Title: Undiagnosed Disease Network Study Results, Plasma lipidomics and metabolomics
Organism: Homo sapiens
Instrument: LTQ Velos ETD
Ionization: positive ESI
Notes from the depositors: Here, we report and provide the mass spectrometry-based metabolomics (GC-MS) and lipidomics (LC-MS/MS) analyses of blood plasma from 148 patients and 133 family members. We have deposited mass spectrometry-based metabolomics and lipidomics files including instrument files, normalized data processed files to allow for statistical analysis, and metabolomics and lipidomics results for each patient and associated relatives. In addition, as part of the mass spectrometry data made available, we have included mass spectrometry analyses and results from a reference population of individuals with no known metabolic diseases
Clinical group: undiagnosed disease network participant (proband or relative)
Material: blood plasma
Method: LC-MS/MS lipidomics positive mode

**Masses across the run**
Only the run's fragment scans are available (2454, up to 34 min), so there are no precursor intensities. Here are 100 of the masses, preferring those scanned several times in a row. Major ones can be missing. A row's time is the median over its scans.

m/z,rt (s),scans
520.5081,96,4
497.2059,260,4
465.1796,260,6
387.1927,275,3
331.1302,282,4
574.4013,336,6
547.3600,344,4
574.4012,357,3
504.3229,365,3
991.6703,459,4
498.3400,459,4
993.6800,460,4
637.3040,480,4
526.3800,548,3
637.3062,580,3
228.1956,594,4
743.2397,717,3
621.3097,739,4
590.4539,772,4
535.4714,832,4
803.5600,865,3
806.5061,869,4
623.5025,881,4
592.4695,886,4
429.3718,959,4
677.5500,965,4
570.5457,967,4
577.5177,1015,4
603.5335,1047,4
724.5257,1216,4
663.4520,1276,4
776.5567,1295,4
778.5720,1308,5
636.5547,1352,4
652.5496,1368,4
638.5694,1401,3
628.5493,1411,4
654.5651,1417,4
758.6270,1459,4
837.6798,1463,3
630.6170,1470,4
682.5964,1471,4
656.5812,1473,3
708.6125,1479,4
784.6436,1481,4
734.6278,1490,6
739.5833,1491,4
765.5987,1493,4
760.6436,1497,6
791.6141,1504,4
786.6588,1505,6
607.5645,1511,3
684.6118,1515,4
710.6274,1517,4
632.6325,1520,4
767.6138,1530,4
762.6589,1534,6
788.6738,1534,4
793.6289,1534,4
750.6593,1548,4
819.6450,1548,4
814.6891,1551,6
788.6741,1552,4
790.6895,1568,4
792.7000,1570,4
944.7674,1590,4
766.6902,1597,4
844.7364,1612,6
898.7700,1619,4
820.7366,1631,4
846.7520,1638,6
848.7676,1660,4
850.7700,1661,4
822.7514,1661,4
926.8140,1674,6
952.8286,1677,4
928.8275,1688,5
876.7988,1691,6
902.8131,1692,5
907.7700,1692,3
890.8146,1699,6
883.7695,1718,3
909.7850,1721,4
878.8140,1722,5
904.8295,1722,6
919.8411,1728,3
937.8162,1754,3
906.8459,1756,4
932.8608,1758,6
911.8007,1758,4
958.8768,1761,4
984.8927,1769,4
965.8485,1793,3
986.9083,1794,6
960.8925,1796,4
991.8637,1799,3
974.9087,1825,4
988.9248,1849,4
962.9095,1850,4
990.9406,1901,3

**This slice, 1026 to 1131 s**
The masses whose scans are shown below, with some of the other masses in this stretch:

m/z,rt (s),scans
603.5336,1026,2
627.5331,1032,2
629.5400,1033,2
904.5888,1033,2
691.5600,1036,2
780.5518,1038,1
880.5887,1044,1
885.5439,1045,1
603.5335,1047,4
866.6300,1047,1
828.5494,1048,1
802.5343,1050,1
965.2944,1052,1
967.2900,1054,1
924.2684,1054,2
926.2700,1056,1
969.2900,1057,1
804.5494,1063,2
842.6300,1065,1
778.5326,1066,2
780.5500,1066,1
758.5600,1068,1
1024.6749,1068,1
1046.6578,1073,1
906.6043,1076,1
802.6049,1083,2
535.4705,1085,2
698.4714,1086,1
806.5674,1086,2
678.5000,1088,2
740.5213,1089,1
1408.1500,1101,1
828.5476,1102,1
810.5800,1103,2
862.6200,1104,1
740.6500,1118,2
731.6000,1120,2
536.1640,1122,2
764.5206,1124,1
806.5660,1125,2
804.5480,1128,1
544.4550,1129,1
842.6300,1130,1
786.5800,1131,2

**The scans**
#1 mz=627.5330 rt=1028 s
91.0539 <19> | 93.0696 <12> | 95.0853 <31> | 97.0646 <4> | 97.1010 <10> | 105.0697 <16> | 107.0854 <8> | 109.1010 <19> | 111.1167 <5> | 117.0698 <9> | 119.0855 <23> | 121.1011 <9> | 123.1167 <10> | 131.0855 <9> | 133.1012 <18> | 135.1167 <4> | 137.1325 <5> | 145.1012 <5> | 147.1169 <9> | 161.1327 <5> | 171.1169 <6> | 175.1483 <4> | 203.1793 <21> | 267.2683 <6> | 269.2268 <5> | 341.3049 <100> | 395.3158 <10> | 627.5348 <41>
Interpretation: Tentative composition C41H71O4+.
Peak formulas, by exact mass: 91.0539 = C7H7+; 93.0696 = C7H9+; 95.0853 = C7H11+; 97.0646 = C6H9O+; 97.1010 = C7H13+; 105.0697 = C8H9+; 107.0854 = C8H11+; 109.1010 = C8H13+; 111.1167 = C8H15+; 117.0698 = C9H9+; 119.0855 = C9H11+; 121.1011 = C9H13+; 123.1167 = C9H15+; 131.0855 = C10H11+; 133.1012 = C10H13+; 135.1167 = C10H15+; 137.1325 = C10H17+; 145.1012 = C11H13+; 147.1169 = C11H15+; 161.1327 = C12H17+; 171.1169 = C13H15+; 175.1483 = C13H19+; 203.1793 = C15H23+; 267.2683 = C18H35O+; 269.2268 = C20H29+; 341.3049 = C21H41O3+; 395.3158 = C24H43O4+; 627.5348 = C41H71O4+ (precursor)

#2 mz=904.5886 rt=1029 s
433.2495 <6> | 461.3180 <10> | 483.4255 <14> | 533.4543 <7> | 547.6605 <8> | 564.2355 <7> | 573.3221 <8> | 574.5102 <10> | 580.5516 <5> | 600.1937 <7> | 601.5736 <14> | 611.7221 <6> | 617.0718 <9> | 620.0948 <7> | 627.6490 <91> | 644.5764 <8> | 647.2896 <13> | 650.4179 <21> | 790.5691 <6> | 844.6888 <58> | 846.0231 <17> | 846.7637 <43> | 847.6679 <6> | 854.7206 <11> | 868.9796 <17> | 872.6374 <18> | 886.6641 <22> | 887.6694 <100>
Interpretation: Tentative composition C47H87NO13P+.

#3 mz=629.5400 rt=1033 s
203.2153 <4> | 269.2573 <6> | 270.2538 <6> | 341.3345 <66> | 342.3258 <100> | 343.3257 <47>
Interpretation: Tentative composition C41H71O4+. The selected precursor is its M+2 isotope peak.

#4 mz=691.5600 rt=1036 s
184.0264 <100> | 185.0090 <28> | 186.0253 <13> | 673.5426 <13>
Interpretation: Reads as inorganic or metal-containing ion. This scan alone may not settle the call.

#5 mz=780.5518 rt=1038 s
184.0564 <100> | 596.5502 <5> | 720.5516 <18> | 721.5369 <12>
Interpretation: Tentative composition C44H79NO8P+. This scan alone may not settle the call.

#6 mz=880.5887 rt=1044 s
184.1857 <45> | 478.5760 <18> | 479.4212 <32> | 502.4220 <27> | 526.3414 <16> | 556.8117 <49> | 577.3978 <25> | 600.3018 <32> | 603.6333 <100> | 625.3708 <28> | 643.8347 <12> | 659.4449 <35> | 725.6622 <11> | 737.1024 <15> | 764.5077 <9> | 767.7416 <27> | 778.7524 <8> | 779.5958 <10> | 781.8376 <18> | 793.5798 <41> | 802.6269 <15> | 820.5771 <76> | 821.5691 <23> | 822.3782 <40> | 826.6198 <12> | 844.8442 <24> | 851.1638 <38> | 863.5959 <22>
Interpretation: Tentative composition C45H87NO13P+.

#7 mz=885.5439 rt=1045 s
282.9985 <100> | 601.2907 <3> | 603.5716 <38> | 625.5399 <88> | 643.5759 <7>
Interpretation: Tentative composition C45H83NaO13P+. This scan alone may not settle the call.
Peak formulas, by exact mass: 603.5716 = C40H75O3+

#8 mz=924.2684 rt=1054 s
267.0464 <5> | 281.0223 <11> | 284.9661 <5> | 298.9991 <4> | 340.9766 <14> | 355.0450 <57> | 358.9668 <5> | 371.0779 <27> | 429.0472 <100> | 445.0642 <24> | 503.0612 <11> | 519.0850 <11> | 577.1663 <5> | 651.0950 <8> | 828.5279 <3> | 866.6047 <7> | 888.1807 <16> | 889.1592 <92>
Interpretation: Reads as siloxane background ion. This scan alone may not settle the call.

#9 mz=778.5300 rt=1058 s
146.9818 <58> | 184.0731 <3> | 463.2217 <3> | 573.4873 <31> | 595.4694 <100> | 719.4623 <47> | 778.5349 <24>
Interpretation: Tentative composition C42H78NNaO8P+.
Peak formulas, by exact mass: 146.9818 = C2H5NaO4P+; 719.4623 = C39H69NaO8P+ loss of C3H9N; 778.5349 = C42H78NNaO8P+ (precursor)

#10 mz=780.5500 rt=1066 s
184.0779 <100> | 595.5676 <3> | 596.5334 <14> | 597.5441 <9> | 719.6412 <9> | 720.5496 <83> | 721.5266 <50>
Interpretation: Tentative composition C44H79NO8P+. Much of the strong signal is not assigned to this ion.

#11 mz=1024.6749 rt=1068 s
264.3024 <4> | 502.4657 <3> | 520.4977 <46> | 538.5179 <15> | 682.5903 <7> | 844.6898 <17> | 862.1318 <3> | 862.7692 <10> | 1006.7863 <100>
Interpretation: Tentative composition C52H98NO18+. Much of the strong signal is not assigned to this ion.

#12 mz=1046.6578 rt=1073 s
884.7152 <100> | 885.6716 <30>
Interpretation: Tentative composition C52H97NNaO18+. This scan alone may not settle the call.

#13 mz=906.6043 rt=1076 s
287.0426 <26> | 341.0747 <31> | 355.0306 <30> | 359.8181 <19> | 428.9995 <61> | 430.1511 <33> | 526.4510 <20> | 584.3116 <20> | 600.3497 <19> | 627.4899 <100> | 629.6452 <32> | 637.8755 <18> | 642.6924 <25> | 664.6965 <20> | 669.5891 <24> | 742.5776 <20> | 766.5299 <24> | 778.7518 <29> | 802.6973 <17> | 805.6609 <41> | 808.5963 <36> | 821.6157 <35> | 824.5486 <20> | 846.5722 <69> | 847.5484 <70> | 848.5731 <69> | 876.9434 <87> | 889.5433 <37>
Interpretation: Tentative composition C47H89NO13P+. Another ion of the same compound would help confirm this.

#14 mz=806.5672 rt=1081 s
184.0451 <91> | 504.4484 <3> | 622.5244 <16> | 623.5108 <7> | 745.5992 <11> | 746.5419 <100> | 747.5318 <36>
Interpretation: Tentative composition C46H81NO8P+. This scan alone may not settle the call.

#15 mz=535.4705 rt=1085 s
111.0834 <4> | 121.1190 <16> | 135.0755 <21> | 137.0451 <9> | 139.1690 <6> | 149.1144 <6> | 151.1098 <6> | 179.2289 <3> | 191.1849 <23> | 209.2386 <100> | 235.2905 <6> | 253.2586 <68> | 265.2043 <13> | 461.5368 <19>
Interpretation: Ion formula C34H63O4+; adduct and structure open. This scan alone may not settle the call. Much of the strong signal is not assigned to this ion.

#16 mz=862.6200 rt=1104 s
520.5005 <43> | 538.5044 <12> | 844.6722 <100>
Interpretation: Ion formula C46H88NO13+; adduct and structure open. This scan alone may not settle the call. Much of the strong signal is not assigned to this ion.

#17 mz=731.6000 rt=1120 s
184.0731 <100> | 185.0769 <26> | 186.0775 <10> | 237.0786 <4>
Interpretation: Fragments are those of a sphingomyelin. Mass fits SM 36:1;O2, C41H83N2O6P, as [M+H]+.
Peak formulas, by exact mass: 184.0731 = C5H15NO4P+

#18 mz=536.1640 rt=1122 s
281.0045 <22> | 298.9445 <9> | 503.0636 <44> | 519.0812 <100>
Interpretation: Reads as siloxane background ion. This scan alone may not settle the call.

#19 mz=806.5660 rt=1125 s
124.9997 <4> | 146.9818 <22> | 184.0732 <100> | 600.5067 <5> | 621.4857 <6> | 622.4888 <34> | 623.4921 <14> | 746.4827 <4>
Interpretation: Likely formula C46H80NO8P ([M+H]+, ion C46H81NO8P+). Class: Glycerophospholipids.
Peak formulas, by exact mass: 184.0732 = C5H15NO4P+

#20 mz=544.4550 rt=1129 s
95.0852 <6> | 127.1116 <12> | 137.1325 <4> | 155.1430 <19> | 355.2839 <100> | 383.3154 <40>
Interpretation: Likely formula C31H58O6 ([M+NH4]+, ion C31H62NO6+). Class: Glycerolipids.
Peak formulas, by exact mass: 95.0852 = C7H11+; 127.1116 = C8H15O+; 155.1430 = C10H19O+; 355.2839 = C21H39O4+; 383.3154 = C23H43O4+

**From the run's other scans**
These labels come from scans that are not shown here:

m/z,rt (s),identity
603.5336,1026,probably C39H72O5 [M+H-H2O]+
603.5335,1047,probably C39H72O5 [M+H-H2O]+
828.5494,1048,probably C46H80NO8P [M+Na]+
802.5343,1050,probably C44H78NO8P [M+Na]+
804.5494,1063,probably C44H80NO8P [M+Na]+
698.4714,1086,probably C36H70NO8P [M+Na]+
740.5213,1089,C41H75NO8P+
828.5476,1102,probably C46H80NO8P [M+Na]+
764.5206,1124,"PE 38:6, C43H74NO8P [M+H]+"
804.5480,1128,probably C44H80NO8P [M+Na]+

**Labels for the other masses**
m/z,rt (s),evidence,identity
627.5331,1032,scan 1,tentatively C41H71O4+
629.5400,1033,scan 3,perhaps an isotope peak of C41H71O4+
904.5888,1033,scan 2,tentatively C47H87NO13P+
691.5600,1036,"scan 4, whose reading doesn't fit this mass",no label
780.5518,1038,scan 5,tentatively C44H79NO8P+
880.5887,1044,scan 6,tentatively C45H87NO13P+
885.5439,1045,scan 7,tentatively C45H83NaO13P+
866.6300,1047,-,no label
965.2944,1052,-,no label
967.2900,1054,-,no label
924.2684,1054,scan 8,probably a siloxane background ion
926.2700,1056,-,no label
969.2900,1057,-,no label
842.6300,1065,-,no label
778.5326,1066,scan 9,tentatively C42H78NNaO8P+
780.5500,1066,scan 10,tentatively C44H79NO8P+ (the spectrum may be mixed)
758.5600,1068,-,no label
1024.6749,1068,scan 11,tentatively C52H98NO18+ (the spectrum may be mixed)
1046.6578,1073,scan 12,tentatively C52H97NNaO18+
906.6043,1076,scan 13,tentatively C47H89NO13P+
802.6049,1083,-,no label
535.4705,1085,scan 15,probably C34H63O4+ (the spectrum may be mixed)
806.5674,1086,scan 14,tentatively C46H81NO8P+
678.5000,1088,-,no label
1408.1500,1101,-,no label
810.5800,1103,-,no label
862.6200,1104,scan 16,probably C46H88NO13+ (the spectrum may be mixed)
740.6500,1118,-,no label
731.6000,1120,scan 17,"SM 36:1;O2, C41H83N2O6P [M+H]+"
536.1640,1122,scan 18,probably a siloxane background ion
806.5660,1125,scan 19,probably C46H80NO8P [M+H]+
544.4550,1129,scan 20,probably C31H58O6 [M+NH4]+
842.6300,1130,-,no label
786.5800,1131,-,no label